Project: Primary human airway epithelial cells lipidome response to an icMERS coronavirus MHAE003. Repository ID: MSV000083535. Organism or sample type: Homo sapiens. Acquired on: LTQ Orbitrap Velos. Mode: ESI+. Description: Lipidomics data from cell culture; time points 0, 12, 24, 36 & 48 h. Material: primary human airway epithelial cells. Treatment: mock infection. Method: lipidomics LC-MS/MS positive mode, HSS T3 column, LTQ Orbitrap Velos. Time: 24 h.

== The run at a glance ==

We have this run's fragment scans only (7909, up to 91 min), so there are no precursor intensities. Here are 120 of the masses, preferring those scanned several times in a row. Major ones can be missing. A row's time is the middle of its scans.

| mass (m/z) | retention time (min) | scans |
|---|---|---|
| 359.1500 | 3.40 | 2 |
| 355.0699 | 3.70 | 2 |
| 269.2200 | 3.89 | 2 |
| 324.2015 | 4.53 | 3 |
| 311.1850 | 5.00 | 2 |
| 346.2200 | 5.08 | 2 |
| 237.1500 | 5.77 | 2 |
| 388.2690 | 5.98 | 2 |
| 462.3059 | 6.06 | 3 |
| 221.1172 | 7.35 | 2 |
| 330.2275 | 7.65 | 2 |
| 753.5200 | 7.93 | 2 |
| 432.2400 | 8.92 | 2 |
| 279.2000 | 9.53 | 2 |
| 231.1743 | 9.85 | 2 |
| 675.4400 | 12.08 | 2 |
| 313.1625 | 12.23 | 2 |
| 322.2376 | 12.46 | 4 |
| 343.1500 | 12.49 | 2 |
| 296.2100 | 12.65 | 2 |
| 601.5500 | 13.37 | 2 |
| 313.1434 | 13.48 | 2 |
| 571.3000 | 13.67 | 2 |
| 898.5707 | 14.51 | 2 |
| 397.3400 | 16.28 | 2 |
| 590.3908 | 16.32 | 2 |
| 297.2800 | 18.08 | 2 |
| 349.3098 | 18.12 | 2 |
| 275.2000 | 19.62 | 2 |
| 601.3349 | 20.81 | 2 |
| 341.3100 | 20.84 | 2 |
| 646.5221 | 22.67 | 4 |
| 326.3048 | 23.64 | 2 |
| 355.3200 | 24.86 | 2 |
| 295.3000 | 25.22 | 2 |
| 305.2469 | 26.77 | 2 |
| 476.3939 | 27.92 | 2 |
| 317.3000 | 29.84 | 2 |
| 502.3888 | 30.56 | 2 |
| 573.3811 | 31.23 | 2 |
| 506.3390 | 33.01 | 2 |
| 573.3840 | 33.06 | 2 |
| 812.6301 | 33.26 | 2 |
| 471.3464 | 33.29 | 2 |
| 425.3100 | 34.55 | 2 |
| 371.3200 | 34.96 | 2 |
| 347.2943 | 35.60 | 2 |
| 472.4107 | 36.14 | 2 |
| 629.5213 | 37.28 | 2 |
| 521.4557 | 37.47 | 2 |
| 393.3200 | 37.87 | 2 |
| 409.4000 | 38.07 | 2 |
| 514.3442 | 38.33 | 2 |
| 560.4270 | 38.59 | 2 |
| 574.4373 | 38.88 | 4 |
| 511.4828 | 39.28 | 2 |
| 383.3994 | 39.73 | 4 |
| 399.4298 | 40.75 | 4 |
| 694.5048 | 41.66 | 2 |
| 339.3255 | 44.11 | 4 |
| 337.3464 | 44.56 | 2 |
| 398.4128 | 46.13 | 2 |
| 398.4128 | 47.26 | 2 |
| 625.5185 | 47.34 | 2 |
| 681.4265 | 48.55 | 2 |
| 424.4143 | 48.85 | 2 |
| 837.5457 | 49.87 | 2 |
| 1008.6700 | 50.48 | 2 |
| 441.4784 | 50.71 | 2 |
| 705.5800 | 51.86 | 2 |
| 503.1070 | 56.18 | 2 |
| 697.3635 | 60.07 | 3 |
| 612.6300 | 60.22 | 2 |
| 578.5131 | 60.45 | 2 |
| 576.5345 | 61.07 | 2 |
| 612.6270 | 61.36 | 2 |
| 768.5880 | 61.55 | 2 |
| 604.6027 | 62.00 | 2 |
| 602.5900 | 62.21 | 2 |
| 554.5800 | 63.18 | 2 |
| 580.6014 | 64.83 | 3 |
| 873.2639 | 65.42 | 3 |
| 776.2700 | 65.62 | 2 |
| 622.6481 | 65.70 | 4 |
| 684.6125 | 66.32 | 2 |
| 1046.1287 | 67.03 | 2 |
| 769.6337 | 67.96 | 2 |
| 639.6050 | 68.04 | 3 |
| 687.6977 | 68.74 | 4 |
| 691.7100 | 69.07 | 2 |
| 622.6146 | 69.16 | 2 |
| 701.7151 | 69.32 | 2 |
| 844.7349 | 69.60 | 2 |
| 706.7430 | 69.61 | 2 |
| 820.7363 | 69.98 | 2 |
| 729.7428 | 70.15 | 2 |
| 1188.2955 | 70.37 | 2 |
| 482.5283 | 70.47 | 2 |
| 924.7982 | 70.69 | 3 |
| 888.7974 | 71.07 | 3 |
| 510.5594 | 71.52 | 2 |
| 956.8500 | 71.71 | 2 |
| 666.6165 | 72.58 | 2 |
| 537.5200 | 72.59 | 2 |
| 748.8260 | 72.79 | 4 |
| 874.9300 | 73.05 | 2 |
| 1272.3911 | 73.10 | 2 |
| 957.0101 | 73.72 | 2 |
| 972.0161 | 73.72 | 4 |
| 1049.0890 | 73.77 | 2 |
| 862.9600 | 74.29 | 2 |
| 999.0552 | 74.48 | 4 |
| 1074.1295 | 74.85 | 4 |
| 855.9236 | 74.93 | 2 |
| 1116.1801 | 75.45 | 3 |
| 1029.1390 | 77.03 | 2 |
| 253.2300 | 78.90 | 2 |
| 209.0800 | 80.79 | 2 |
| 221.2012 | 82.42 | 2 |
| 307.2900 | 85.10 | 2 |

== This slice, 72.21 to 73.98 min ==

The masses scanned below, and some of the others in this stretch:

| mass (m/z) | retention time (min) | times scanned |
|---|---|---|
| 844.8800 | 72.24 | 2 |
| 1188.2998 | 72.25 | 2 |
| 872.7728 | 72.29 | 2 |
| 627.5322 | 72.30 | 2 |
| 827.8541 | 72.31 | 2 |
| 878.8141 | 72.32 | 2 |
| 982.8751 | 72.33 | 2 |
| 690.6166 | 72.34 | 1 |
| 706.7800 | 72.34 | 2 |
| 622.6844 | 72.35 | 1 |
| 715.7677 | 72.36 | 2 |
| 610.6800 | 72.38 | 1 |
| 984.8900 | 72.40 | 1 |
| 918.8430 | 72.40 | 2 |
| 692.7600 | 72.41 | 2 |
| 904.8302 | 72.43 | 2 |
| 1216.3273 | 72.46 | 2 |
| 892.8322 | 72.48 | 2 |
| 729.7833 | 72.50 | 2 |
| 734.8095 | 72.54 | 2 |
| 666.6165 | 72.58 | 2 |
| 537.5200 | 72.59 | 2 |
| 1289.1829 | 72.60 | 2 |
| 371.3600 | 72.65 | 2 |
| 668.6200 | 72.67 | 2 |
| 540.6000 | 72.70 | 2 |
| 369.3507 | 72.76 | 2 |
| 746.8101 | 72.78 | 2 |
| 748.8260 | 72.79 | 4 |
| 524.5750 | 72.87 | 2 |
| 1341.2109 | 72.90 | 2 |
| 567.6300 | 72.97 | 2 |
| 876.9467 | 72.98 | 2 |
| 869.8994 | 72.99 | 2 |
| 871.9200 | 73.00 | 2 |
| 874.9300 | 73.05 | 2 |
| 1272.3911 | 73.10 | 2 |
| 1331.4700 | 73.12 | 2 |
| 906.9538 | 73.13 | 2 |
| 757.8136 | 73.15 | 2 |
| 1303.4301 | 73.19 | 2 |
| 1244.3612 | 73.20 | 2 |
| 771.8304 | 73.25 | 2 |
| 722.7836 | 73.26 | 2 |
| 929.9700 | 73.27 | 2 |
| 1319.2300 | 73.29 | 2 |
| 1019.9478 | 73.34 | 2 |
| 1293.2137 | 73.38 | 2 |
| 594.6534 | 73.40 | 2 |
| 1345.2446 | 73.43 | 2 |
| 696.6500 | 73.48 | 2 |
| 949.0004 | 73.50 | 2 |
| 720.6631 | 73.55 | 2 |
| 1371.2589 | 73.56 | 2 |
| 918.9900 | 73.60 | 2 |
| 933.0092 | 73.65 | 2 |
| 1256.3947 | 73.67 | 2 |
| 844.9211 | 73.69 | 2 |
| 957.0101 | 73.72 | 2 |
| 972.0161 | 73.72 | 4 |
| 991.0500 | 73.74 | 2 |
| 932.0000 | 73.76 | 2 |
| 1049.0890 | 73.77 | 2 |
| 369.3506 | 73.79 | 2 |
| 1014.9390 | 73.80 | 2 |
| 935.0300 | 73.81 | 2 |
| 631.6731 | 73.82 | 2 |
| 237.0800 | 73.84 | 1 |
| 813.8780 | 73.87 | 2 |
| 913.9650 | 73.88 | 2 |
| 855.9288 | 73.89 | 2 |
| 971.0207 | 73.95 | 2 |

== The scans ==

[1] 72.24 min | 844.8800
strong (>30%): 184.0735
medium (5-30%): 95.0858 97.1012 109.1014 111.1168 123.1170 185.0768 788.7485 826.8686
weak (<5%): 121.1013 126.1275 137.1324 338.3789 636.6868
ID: Losses from the precursor: H2O to 826.8686. Low-mass fragments fit 123.1170 C9H15+, 111.1168 C8H15+, 109.1014 C8H13+, 97.1012 C7H13+, 95.0858 C7H11+.

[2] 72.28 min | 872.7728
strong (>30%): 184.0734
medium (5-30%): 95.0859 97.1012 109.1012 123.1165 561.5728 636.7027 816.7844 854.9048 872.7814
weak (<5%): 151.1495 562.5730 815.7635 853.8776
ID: Low-mass fragments fit 123.1165 C9H15+, 109.1012 C8H13+, 97.1012 C7H13+, 95.0859 C7H11+.

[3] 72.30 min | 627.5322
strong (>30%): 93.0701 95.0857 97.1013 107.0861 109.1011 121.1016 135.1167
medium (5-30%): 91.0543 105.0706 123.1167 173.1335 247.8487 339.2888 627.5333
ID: Ion C41H71O4+, likely [M+H-H2O]+ of C41H72O5; structure open. Confidence 0.90. Likely class: Glycerolipids.
Annotated peaks: m/z 91.0543 C7H7+; m/z 93.0701 C7H9+; m/z 95.0857 C7H11+; m/z 97.1013 C7H13+; m/z 105.0706 C8H9+; m/z 107.0861 C8H11+; m/z 109.1011 C8H13+; m/z 121.1016 C9H13+; m/z 123.1167 C9H15+; m/z 135.1167 C10H15+; m/z 173.1335 C13H17+; m/z 339.2888 C21H39O3+; m/z 627.5333 C41H71O4+ (precursor)

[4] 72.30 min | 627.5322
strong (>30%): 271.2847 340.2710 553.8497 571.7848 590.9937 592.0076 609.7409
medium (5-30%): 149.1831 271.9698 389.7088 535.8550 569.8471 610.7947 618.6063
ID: The ion is C41H71O4+. A better scan would help confirm this.

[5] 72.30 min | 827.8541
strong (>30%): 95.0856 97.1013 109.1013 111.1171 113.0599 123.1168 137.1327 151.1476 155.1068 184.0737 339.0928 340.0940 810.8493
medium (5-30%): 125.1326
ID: Low-mass fragments fit 151.1476 C11H19+, 137.1327 C10H17+, 125.1326 C9H17+, 123.1168 C9H15+, 111.1171 C8H15+, 109.1013 C8H13+, 97.1013 C7H13+, 95.0856 C7H11+.

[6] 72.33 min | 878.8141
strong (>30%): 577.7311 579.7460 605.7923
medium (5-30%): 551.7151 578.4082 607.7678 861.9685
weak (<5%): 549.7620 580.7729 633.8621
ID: Tentative composition C55H108NO6+.

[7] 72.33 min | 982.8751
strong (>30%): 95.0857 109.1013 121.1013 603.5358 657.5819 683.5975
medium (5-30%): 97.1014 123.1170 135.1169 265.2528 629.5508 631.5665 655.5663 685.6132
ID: Level 3: TG 60:5 | C63H112O6 | [M+NH4]+.
Annotated peaks: m/z 95.0857 C7H11+; m/z 97.1014 C7H13+; m/z 109.1013 C8H13+; m/z 121.1013 C9H13+; m/z 123.1170 C9H15+; m/z 135.1169 C10H15+; m/z 265.2528 C18H33O+; m/z 603.5358 C39H71O4+; m/z 629.5508 C41H73O4+; m/z 631.5665 C41H75O4+; m/z 655.5663 C43H75O4+; m/z 657.5819 C43H77O4+; m/z 683.5975 C45H79O4+; m/z 685.6132 C45H81O4+

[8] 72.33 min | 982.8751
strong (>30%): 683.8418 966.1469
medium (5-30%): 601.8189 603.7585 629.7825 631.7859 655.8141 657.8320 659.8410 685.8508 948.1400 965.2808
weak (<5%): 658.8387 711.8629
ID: Tentative composition C63H116NO6+. Some main peaks are unassigned, so the spectrum may be mixed.

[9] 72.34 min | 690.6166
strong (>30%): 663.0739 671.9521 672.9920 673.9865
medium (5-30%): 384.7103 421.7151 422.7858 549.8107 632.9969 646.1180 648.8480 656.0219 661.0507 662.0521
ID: Tentative composition C47H80NO2+. A better scan would help confirm this.

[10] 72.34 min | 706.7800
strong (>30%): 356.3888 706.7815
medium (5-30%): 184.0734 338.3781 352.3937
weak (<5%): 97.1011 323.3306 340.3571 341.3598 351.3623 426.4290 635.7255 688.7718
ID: Formula candidates: C48H100NO+ 0.70. Under C48H100NO+: fragment formulas: 688.7718 C48H98N+, 356.3888 C23H50NO+, 352.3937 C24H50N+, 338.3781 C23H48N+, 323.3306 C22H43O+.

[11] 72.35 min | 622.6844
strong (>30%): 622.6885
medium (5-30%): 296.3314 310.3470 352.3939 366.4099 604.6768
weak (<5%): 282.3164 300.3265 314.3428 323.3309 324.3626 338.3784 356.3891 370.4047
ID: Ion C42H88NO+, likely [M+H]+ of C42H87NO; structure open. Confidence 0.83.
Annotated peaks: m/z 282.3164 C19H40N+; m/z 296.3314 C20H42N+; m/z 300.3265 C19H42NO+; m/z 310.3470 C21H44N+; m/z 314.3428 C20H44NO+; m/z 323.3309 C22H43O+; m/z 324.3626 C22H46N+; m/z 338.3784 C23H48N+; m/z 352.3939 C24H50N+; m/z 356.3891 C23H50NO+; m/z 366.4099 C25H52N+; m/z 370.4047 C24H52NO+; m/z 604.6768 C42H86N+; m/z 622.6885 C42H88NO+ (precursor)

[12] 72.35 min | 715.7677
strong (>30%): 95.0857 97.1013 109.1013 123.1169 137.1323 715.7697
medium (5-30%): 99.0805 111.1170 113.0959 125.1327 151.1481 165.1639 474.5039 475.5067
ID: Formula candidates: C50H99O+ 0.77. Top candidate: [M+H]+ of C50H98O. Under C50H99O+: fragment formulas: 165.1639 C12H21+, 151.1481 C11H19+, 137.1323 C10H17+, 125.1327 C9H17+, 123.1169 C9H15+, 113.0959 C7H13O+, 111.1170 C8H15+, 109.1013 C8H13+, 99.0805 C6H11O+, 97.1013 C7H13+, 95.0857 C7H11+.

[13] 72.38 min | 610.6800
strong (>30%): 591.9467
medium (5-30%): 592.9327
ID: Reads as inorganic or metal-containing ion. A better scan would help confirm this. Confidence 0.78.

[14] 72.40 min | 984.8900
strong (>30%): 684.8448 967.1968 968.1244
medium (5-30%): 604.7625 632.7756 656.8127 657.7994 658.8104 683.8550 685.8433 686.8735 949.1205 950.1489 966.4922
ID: Tentative composition C63H118NO6+. Some main peaks are unassigned, so the spectrum may be mixed.

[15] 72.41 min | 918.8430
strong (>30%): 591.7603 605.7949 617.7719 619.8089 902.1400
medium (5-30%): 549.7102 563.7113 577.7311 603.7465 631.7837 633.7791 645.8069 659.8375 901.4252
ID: Tentative composition C58H112NO6+. A better scan would help confirm this.

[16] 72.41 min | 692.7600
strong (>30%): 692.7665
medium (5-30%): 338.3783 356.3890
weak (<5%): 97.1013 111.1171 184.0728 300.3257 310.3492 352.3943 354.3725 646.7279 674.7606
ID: Formula candidates: C47H98NO+ 0.24.

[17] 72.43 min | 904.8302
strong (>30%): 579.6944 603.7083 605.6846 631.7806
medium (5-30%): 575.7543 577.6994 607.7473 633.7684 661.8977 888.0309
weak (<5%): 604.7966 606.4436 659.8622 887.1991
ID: Tentative composition C57H110NO6+.

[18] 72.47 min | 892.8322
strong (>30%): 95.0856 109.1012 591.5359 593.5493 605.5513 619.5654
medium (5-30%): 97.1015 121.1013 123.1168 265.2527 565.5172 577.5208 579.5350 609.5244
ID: Lipid: TG 53:1 (C56H106O6, [M+NH4]+).
Annotated peaks: m/z 95.0856 C7H11+; m/z 97.1015 C7H13+; m/z 109.1012 C8H13+; m/z 121.1013 C9H13+; m/z 123.1168 C9H15+; m/z 265.2527 C18H33O+; m/z 565.5172 C36H69O4+; m/z 577.5208 C37H69O4+; m/z 579.5350 C37H71O4+; m/z 591.5359 C38H71O4+; m/z 593.5493 C38H73O4+; m/z 605.5513 C39H73O4+; m/z 619.5654 C40H75O4+

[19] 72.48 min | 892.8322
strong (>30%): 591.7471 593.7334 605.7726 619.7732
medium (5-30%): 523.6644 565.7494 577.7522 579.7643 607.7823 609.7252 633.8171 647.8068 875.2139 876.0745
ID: Tentative composition C56H110NO6+.

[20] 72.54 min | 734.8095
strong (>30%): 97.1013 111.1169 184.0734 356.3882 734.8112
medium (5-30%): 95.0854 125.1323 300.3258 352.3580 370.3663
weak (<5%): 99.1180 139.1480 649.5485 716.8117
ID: Low-mass fragments fit 139.1480 C10H19+, 125.1323 C9H17+, 111.1169 C8H15+, 99.1180 C7H15+, 97.1013 C7H13+, 95.0854 C7H11+.

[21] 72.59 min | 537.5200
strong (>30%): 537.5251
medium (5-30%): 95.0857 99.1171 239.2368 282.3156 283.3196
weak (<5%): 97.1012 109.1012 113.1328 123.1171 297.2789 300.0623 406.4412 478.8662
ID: Low-mass fragments fit 123.1171 C9H15+, 113.1328 C8H17+, 109.1012 C8H13+, 99.1171 C7H15+, 97.1012 C7H13+, 95.0857 C7H11+.

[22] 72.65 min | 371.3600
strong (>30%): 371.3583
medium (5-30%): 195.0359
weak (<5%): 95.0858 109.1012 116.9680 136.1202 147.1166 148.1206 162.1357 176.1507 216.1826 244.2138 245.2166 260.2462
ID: Low-mass fragments fit 147.1166 C11H15+, 109.1012 C8H13+, 95.0858 C7H11+.

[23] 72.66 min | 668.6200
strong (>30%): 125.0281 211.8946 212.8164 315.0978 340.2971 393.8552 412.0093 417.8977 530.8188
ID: Tentative composition C41H82NO5+. A better scan would help confirm this.

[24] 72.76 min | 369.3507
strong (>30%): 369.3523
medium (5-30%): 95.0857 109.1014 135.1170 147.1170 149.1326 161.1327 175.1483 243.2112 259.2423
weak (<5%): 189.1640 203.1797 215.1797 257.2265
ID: The ion is C27H45+. Confidence 1.00.
Annotated peaks: m/z 95.0857 C7H11+; m/z 109.1014 C8H13+; m/z 135.1170 C10H15+; m/z 147.1170 C11H15+; m/z 149.1326 C11H17+; m/z 161.1327 C12H17+; m/z 175.1483 C13H19+; m/z 189.1640 C14H21+; m/z 203.1797 C15H23+; m/z 215.1797 C16H23+; m/z 243.2112 C18H27+; m/z 257.2265 C19H29+; m/z 259.2423 C19H31+; m/z 369.3523 C27H45+ (precursor)

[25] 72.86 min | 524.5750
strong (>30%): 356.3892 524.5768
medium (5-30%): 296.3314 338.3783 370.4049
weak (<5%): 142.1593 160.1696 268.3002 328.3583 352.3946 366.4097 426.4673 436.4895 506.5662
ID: The ion is C35H74NO+. Confidence 0.98.
Annotated peaks: m/z 160.1696 C9H22NO+; m/z 268.3002 C18H38N+; m/z 296.3314 C20H42N+; m/z 338.3783 C23H48N+; m/z 352.3946 C24H50N+; m/z 356.3892 C23H50NO+; m/z 366.4097 C25H52N+; m/z 370.4049 C24H52NO+; m/z 426.4673 C28H60NO+; m/z 436.4895 C30H62N+; m/z 506.5662 C35H72N+; m/z 524.5768 C35H74NO+ (precursor)

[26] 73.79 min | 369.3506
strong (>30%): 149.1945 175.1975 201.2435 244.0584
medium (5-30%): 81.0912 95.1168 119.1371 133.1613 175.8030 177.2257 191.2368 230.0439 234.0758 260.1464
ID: The ion is C27H45+. A better scan would help confirm this. Some main peaks are unassigned, so the spectrum may be mixed.

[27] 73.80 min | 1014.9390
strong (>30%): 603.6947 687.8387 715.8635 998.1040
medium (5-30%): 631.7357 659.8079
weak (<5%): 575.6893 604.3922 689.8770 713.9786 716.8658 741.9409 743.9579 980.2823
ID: Tentative composition C65H124NO6+.

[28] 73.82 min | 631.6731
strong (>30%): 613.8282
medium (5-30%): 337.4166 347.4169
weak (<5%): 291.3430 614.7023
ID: The ion is C44H87O+. A better scan would help confirm this. Some main peaks are unassigned, so the spectrum may be mixed.

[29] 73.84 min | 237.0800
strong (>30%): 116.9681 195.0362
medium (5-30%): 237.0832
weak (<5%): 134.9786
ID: Reads as inorganic or metal-containing ion. Confidence 0.93.

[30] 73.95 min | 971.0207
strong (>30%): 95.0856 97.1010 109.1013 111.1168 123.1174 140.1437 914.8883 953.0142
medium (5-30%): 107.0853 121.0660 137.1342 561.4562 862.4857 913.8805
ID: Losses from the precursor: H2O to 953.0142. Low-mass fragments fit 140.1437 C9H18N+, 123.1174 C9H15+, 121.0660 C8H9O+, 111.1168 C8H15+, 109.1013 C8H13+, 107.0853 C8H11+, 97.1010 C7H13+, 95.0856 C7H11+.

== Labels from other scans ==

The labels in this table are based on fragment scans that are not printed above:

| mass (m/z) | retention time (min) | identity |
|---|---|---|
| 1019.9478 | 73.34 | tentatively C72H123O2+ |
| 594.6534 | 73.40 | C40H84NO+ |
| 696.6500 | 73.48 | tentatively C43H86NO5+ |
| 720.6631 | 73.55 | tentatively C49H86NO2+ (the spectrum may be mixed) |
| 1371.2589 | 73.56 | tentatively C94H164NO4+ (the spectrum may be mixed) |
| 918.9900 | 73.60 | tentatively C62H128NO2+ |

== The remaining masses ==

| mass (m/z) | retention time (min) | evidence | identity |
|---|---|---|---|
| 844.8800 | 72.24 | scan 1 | unknown |
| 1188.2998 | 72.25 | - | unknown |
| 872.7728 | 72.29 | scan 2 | unknown |
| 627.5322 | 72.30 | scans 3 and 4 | probably C41H72O5 [M+H-H2O]+ |
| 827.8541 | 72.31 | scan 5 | unknown |
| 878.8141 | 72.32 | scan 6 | tentatively C55H108NO6+ |
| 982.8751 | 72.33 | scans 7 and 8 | TG 60:5, C63H112O6 [M+NH4]+ |
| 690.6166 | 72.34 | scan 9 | tentatively C47H80NO2+ |
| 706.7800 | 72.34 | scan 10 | unknown |
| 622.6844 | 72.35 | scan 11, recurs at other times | probably C42H87NO [M+H]+ (perhaps background, or a peak's tail) |
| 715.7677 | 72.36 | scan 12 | unknown |
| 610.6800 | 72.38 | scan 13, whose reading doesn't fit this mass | unknown |
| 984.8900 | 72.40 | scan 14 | tentatively C63H118NO6+ (the spectrum may be mixed) |
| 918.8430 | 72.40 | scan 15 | tentatively C58H112NO6+ |
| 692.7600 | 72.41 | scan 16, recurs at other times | unknown (perhaps background, or a peak's tail) |
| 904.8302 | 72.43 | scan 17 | tentatively C57H110NO6+ |
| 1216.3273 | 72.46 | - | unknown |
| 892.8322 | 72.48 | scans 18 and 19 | TG 53:1, C56H106O6 [M+NH4]+ |
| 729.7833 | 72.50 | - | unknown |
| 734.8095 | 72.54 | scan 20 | unknown |
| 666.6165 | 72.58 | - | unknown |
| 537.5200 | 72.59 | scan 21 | unknown |
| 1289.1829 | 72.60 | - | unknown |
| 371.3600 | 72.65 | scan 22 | unknown |
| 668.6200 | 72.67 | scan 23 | tentatively C41H82NO5+ |
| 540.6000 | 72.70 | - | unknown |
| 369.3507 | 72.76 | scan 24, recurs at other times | C27H45+ (perhaps background, or a peak's tail) |
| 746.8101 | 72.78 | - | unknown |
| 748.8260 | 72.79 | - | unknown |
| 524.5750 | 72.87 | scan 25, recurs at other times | C35H74NO+ (perhaps background, or a peak's tail) |
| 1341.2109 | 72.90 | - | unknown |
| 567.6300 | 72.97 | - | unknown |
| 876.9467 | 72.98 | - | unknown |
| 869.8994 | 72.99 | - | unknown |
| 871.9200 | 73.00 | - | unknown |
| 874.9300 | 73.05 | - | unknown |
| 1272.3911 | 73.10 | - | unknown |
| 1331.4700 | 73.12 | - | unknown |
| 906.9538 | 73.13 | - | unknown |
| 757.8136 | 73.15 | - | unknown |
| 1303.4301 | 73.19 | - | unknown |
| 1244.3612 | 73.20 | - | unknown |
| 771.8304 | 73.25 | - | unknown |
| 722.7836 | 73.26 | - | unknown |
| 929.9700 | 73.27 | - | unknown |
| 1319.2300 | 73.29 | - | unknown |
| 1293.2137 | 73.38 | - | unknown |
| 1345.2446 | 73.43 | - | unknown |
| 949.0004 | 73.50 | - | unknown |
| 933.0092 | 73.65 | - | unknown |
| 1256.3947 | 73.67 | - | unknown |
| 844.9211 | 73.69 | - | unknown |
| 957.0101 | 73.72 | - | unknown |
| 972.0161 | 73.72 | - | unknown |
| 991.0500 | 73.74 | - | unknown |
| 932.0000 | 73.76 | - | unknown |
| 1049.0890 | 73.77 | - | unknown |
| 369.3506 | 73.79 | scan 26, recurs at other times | probably C27H45+ (the spectrum may be mixed) (perhaps background, or a peak's tail) |
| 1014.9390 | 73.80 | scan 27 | tentatively C65H124NO6+ |
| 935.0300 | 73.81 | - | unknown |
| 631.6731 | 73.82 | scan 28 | probably C44H87O+ (the spectrum may be mixed) |
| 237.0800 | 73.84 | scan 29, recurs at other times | probably an inorganic or metal-containing ion (perhaps background, or a peak's tail) |
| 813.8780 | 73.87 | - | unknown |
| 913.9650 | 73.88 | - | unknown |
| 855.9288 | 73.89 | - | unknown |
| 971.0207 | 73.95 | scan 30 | unknown |